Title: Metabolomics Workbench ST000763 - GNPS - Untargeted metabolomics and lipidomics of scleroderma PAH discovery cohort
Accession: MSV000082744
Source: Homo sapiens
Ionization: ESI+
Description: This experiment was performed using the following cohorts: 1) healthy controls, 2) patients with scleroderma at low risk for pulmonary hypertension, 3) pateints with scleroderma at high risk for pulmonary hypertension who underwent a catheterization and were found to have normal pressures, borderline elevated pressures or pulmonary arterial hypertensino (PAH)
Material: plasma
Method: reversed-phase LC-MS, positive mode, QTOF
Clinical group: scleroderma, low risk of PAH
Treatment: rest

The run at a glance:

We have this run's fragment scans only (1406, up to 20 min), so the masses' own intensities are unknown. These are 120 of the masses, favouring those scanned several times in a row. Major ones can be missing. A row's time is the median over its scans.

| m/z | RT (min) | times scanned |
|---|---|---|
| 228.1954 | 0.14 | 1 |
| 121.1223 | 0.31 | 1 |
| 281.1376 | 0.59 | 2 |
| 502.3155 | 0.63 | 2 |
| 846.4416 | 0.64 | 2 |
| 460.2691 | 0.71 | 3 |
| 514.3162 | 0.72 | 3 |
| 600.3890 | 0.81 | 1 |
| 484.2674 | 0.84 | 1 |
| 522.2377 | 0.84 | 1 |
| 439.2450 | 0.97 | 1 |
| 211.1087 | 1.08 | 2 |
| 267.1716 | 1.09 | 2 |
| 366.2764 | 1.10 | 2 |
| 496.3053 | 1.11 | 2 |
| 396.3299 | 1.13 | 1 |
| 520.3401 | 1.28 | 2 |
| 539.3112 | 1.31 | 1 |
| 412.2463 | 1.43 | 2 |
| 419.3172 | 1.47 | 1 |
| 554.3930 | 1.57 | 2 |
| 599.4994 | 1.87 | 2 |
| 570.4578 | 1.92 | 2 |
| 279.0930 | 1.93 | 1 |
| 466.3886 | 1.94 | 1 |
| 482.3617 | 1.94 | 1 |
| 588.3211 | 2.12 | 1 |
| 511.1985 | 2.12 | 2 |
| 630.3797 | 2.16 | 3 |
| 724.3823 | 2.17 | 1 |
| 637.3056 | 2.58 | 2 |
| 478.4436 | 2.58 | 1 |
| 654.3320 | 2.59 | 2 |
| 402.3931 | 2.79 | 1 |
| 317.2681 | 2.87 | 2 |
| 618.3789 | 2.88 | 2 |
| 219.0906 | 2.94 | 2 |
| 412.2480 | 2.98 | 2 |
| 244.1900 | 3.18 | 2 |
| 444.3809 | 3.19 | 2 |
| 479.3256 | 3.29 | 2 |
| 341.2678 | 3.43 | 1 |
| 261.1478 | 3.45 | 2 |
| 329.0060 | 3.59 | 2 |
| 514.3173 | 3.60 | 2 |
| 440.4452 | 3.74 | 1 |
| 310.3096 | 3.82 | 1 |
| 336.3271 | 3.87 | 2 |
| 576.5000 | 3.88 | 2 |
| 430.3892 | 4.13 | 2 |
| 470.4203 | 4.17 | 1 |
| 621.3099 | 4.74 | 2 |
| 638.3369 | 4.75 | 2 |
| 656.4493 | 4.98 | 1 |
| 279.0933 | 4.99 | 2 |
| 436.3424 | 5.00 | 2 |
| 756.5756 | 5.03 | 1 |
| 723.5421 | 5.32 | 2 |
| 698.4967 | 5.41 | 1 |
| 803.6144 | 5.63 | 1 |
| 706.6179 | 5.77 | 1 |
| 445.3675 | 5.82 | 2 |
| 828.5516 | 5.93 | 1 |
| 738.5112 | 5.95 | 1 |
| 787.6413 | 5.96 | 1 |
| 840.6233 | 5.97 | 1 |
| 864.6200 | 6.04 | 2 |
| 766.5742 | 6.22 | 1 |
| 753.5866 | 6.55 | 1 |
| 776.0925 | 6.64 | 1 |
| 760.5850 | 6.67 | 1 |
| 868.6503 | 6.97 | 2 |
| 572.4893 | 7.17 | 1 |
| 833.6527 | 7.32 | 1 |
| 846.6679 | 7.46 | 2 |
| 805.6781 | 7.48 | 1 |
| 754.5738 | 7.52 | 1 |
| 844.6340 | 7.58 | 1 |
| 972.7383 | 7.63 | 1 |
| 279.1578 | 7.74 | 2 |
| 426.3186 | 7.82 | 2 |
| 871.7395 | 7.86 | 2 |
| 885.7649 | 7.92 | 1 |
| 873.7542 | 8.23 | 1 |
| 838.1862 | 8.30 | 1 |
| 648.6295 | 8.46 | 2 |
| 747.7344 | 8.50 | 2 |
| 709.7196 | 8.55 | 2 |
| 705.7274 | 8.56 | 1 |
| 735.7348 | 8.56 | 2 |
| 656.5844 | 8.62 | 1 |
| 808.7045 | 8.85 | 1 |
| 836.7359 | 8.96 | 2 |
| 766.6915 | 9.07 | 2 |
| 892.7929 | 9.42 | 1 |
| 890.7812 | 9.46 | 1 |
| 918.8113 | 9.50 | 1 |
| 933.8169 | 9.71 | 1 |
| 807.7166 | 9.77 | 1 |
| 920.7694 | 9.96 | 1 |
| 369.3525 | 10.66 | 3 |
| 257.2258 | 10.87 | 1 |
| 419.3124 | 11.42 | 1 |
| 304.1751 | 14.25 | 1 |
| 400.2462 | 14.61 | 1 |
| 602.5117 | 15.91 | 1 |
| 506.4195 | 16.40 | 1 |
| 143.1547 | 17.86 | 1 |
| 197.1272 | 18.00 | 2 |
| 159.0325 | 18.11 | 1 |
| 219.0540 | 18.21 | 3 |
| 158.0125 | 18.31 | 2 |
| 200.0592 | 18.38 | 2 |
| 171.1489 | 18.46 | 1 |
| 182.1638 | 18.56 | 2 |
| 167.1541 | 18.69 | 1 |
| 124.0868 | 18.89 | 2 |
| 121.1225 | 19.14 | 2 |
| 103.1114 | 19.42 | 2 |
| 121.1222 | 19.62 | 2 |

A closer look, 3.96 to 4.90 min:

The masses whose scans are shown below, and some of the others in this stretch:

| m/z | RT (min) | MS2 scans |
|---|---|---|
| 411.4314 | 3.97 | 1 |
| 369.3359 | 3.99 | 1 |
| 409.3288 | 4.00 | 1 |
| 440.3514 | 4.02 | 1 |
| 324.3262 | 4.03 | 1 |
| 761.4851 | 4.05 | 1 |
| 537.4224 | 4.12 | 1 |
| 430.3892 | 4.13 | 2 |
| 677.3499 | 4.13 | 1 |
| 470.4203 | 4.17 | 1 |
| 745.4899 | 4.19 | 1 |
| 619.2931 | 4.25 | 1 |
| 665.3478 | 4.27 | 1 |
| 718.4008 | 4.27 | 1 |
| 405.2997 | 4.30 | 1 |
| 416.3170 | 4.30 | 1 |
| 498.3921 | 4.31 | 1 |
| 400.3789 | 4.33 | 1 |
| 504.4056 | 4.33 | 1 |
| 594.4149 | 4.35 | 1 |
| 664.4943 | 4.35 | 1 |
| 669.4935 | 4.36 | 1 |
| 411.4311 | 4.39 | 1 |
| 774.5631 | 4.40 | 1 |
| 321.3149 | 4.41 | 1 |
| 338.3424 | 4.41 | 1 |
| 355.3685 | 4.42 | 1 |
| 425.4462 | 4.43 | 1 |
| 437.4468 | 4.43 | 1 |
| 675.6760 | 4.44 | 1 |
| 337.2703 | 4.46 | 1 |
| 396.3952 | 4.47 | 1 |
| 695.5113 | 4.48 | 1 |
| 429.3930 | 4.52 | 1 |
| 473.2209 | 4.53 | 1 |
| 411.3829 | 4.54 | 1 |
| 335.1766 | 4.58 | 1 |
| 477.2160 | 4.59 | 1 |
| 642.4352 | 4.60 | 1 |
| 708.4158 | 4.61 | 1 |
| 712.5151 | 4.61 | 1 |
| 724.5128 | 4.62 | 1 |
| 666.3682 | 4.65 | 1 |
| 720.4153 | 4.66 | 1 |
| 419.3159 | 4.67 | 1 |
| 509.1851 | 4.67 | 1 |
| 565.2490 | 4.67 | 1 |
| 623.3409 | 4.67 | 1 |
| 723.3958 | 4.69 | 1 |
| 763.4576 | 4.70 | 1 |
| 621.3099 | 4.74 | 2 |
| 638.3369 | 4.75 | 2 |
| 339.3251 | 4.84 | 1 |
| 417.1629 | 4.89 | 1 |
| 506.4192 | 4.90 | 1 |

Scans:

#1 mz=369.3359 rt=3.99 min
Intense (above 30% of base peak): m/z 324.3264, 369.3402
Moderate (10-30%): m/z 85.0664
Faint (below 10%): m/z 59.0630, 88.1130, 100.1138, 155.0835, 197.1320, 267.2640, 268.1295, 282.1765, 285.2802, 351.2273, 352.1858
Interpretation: Ion formula probably C23H45O3+. A better scan would help confirm this.

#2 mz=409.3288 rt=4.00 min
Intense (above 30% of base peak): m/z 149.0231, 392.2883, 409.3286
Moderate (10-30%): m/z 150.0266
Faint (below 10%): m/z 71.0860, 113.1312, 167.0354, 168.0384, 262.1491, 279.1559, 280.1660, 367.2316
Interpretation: Ion formula probably C23H46NaO4+. Another ion of the same compound would help confirm this.

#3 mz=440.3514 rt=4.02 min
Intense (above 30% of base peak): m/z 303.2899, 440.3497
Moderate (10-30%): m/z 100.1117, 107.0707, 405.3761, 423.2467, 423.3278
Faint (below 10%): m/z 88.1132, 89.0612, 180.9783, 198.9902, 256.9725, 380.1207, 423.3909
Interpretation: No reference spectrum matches. Formula: undetermined. Fragments with one fitting formula: 107.0707 C4H11O3+, 100.1117 C6H14N+, 88.1132 C5H14N+.

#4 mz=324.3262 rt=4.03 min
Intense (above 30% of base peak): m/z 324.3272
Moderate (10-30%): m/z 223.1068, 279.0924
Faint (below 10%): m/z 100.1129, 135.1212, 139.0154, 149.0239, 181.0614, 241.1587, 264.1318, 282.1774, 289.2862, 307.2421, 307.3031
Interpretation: Ion formula probably C21H42NO+.

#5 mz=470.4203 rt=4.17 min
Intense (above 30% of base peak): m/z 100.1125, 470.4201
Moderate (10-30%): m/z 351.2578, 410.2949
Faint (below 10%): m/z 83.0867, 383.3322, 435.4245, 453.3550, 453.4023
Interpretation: Ion formula probably C28H56NO4+. A better scan would help confirm this.
Peak assignments: 83.0867 C6H11+; 100.1125 C6H14N+; 470.4201 C28H56NO4+ precursor

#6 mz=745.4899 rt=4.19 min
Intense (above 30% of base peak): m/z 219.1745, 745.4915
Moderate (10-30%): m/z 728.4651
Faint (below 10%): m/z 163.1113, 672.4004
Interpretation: [M+NH4]+ of C44H61N3O6; best candidate, uncertain: CC(C)(C)c1cc(Cn2c(=O)n(Cc3cc(C(C)(C)C)c(O)c(C(C)(C)C)c3)c(=O)n(Cc3cc(C(C)(C)C)c(O)c(C(C)(C)C)c3)c2=O)ccc1O. Likely class: Benzene and substituted derivatives.
Peak assignments: 219.1745 C15H23O+; 728.4651 C44H62N3O6+; 745.4915 C44H65N4O6+ precursor
Candidates for C44H61N3O6 [M+NH4]+, with the chance of each: CC(C)(C)c1cc(Cn2c(=O)n(Cc3cc(C(C)(C)C)c(O)c(C(C)(C)C)c3)c(=O)n(Cc3cc(C(C)(C)C)c(O)c(C(C)(C)C)c3)c2=O)ccc1O (0.67); none of these (0.33)

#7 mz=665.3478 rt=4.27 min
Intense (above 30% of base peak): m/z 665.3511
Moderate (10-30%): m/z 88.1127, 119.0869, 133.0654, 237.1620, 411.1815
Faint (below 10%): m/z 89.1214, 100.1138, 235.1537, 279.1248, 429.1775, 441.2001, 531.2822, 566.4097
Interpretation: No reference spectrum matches. Formula: undetermined. Fragments with one fitting formula: 88.1127 C5H14N+.

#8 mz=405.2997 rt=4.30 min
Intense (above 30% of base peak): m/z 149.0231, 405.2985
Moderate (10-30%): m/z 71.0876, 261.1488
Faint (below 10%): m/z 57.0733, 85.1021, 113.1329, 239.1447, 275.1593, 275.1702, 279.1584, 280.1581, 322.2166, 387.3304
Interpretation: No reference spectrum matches. Formula: undetermined. Fragments with one fitting formula: 113.1329 C8H17+, 85.1021 C6H13+.

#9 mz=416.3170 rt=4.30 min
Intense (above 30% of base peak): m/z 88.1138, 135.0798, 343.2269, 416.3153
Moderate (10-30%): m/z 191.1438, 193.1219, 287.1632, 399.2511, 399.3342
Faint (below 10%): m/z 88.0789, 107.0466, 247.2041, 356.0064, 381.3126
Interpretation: Ion formula C26H42NO3+; adduct and structure open. A better scan would help confirm this.

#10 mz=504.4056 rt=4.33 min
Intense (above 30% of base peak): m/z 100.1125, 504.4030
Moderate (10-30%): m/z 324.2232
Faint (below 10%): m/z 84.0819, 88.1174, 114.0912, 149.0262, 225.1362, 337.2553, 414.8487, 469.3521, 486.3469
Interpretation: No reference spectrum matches. Ranked ion formulas (unconfirmed): C31H54NO4+ 0.57. Top candidate: [M+H]+ of C31H53NO4. Assuming C31H54NO4+: assigned ions: 114.0912 C6H12NO+, 100.1125 C6H14N+.

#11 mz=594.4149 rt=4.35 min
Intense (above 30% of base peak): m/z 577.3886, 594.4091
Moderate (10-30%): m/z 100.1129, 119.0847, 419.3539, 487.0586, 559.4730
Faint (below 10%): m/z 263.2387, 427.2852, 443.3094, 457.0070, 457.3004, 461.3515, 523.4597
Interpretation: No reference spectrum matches. Formula: undetermined. Precursor loses NH3 to 577.3886. Fragments with one fitting formula: 100.1129 C6H14N+.

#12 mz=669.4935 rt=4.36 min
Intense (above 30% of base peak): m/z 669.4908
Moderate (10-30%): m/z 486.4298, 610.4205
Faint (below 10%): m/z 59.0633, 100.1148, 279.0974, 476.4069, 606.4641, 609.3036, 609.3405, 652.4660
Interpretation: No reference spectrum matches. Ranked ion formulas (unconfirmed): C39H65N4O5+ 0.13. Precursor loses C3H9N to 610.4205.

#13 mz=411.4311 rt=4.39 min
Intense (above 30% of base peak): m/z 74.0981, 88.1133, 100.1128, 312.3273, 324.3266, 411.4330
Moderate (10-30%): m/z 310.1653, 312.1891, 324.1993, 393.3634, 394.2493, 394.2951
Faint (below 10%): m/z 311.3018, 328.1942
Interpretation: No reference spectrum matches. Formula: undetermined. Fragments with one fitting formula: 100.1128 C6H14N+, 88.1133 C5H14N+.

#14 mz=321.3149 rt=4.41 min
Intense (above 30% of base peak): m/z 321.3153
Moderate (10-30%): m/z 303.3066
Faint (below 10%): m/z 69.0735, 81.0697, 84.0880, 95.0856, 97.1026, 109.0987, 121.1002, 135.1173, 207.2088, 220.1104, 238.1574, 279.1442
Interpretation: Ion formula probably C22H41O+. A better scan would help confirm this.
Peak assignments: 81.0697 C6H9+; 95.0856 C7H11+; 135.1173 C10H15+; 303.3066 C22H39+; 321.3153 C22H41O+ precursor

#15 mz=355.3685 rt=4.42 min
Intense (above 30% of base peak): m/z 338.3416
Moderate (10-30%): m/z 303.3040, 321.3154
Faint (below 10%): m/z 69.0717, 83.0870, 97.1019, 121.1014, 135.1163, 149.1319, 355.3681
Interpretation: Ion formula probably C22H47N2O+.
Peak assignments: 135.1163 C10H15+; 338.3416 C22H44NO+; 355.3681 C22H47N2O+ precursor

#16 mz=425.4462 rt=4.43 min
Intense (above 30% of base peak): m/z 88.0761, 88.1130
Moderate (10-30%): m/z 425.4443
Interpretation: Ion formula probably C27H57N2O+.
Peak assignments: 88.0761 C4H10NO+; 88.1130 C5H14N+; 425.4443 C27H57N2O+ precursor

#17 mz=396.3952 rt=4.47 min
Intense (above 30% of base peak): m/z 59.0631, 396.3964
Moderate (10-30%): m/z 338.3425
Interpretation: Ion formula probably C24H50N3O+. Another ion of the same compound would help confirm this. Some main peaks are unassigned, so the spectrum may be mixed.

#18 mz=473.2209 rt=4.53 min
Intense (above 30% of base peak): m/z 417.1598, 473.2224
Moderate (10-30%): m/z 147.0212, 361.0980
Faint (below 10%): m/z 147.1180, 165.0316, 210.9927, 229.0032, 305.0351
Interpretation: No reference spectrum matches. Ranked ion formulas (unconfirmed): C23H39O6P2+ 0.14. Precursor loses C4H8 to 417.1598.

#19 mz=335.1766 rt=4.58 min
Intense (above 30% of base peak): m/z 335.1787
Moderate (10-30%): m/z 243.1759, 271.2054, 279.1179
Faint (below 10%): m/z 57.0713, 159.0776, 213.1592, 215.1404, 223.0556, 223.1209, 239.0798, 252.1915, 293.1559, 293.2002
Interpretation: Ion formula probably C19H28O3P+. Possibly formed in the source.

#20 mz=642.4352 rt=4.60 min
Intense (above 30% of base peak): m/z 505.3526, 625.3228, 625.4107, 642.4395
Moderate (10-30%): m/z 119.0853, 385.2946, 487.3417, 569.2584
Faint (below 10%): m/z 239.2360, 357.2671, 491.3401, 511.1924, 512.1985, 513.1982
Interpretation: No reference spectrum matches. Formula: undetermined. Precursor loses NH3 to 625.4107. Fragments with one fitting formula: 119.0853 C9H11+.

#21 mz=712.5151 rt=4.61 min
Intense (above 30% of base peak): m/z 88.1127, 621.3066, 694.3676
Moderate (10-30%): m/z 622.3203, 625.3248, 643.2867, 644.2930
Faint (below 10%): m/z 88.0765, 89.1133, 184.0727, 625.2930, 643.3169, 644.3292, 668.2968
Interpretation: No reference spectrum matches. Formula: undetermined. Fragments with one fitting formula: 88.1127 C5H14N+, 88.0765 C4H10NO+.

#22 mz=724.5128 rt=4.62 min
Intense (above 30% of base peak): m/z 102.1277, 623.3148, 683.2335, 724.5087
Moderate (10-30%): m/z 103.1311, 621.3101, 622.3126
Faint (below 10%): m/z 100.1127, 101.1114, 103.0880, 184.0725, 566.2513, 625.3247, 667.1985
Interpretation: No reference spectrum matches. Formula: undetermined. Fragments with one fitting formula: 102.1277 C6H16N+, 100.1127 C6H14N+.

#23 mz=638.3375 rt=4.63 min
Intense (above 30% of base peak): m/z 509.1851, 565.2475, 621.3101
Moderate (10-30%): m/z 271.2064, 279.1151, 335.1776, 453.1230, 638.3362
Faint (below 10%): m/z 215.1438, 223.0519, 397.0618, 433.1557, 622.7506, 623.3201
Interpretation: Ion formula probably C33H54NO7P2+.
Peak assignments: 215.1438 C15H19O+; 223.0519 C11H12O3P+; 271.2064 C19H27O+; 279.1151 C15H20O3P+; 397.0618 C17H19O7P2+; 453.1230 C21H27O7P2+; 509.1851 C25H35O7P2+; 565.2475 C29H43O7P2+; 621.3101 C33H51O7P2+; 638.3362 C33H54NO7P2+ precursor
Candidates for C33H50O7P2 [M+NH4]+, with the chance of each: CC(C)(C)c1ccc(OP2OCC3(CO2)COP(=O)(Oc2ccc(C(C)(C)C)cc2C(C)(C)C)OC3)c(C(C)(C)C)c1 (0.39); none of these (0.61)

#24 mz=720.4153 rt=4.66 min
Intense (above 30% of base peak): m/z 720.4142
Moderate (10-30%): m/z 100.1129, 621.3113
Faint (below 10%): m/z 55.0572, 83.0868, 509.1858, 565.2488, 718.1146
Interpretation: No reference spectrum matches. Ranked ion formulas (unconfirmed): C35H62NO14+ 0.16. Fragments with one fitting formula: 100.1129 C6H14N+.

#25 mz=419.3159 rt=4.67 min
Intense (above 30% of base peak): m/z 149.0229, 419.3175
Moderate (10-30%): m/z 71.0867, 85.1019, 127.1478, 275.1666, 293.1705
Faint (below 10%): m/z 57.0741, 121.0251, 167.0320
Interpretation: C26H43O4+; most likely C26H42O4 as [M+H]+. No structure assigned. Likely class: Benzene and substituted derivatives. A better scan would help confirm this.
Peak assignments: 71.0867 C5H11+; 85.1019 C6H13+; 127.1478 C9H19+; 149.0229 C8H5O3+; 275.1666 C17H23O3+; 419.3175 C26H43O4+ precursor

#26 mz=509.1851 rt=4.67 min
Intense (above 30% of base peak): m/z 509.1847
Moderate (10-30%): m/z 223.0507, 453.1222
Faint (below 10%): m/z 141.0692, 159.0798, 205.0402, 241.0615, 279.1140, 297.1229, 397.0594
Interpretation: Reads as metal adduct ion.

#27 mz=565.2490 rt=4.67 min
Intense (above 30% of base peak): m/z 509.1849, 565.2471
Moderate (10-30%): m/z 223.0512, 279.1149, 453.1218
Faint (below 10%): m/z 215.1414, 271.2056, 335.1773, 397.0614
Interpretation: Ion formula probably C29H43O7P2+.
Peak assignments: 223.0512 C4H17O6P2+; 271.2056 C19H27O+; 279.1149 C15H20O3P+; 397.0614 C17H19O7P2+; 453.1218 C21H27O7P2+; 509.1849 C25H35O7P2+; 565.2471 C29H43O7P2+ precursor

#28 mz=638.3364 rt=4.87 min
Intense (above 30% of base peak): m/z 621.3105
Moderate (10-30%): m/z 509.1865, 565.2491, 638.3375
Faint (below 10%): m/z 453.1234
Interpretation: Ion formula probably C33H54NO7P2+.
Peak assignments: 509.1865 C25H35O7P2+; 565.2491 C29H43O7P2+; 621.3105 C33H51O7P2+; 638.3375 C33H54NO7P2+ precursor
Candidates for C33H50O7P2 [M+NH4]+, with the chance of each: CC(C)(C)c1ccc(OP2OCC3(CO2)COP(=O)(Oc2ccc(C(C)(C)C)cc2C(C)(C)C)OC3)c(C(C)(C)C)c1 (0.39); none of these (0.61)

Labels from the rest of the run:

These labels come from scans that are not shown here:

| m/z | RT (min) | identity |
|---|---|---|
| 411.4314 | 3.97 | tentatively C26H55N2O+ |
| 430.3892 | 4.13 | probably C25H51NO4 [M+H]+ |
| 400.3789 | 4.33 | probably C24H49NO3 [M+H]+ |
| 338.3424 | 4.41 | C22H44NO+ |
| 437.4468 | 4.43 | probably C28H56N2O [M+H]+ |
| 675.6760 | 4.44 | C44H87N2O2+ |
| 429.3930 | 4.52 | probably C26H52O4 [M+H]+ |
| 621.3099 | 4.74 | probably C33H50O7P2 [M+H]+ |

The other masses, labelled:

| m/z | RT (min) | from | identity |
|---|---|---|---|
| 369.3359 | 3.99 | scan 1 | tentatively C23H45O3+ |
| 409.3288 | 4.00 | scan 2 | tentatively C23H46NaO4+ |
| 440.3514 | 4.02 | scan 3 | unlabelled |
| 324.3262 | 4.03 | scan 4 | tentatively C21H42NO+ |
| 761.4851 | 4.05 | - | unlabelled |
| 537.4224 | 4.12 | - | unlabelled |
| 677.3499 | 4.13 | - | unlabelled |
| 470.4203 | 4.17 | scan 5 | tentatively C28H56NO4+ |
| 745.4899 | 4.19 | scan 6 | tentatively CC(C)(C)c1cc(Cn2c(=O)n(Cc3cc(C(C)(C)C)c(O)c(C(C)(C)C)c3)c(=O)n(Cc3cc(C(C)(C)C)c(O)c(C(C)(C)C)c3)c2=O)ccc1O, C44H61N3O6 [M+NH4]+, usually a lab contaminant |
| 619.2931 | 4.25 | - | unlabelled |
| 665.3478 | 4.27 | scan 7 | unlabelled |
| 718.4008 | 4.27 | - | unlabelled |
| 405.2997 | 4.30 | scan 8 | unlabelled |
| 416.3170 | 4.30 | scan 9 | probably C26H42NO3+ |
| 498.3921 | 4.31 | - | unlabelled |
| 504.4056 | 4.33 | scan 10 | unlabelled |
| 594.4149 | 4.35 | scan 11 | unlabelled |
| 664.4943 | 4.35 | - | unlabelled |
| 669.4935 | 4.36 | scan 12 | unlabelled |
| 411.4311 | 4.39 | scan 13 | unlabelled |
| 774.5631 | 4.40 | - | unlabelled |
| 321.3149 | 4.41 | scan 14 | tentatively C22H41O+ |
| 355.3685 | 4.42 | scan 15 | tentatively C22H47N2O+ |
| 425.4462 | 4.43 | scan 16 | tentatively C27H57N2O+ |
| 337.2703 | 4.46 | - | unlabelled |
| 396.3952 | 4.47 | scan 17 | tentatively C24H50N3O+ (the spectrum may be mixed) |
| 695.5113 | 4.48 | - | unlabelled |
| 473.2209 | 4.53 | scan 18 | unlabelled |
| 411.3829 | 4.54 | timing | probably [M+H-H2O]+ of the molecule that gives 429.3930 (C26H52O4) |
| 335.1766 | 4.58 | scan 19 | tentatively C19H28O3P+ |
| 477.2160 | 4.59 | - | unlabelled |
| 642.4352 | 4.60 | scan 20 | unlabelled |
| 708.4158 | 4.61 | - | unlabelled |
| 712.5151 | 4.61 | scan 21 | unlabelled |
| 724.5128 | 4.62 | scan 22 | unlabelled |
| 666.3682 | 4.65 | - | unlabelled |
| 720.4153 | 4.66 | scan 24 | unlabelled |
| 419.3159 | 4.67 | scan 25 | probably C26H42O4 [M+H]+ |
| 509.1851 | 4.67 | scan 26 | probably a metal adduct ion |
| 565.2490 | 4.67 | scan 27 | tentatively C29H43O7P2+ |
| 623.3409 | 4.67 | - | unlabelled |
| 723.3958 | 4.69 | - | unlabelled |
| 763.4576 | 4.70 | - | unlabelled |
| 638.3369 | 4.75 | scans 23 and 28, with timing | probably [M+NH4]+ of the molecule that gives 621.3099 (C33H50O7P2) |
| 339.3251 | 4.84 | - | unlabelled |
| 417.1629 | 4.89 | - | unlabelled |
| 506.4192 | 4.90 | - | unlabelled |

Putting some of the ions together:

- At 4.52 min, 2 masses probably come from one molecule, C26H52O4: 429.3930 [M+H]+ and 411.3829 [M+H-H2O]+.
- At 4.74 min, 2 masses probably come from one molecule, C33H50O7P2: 621.3099 [M+H]+ and 638.3369 [M+NH4]+.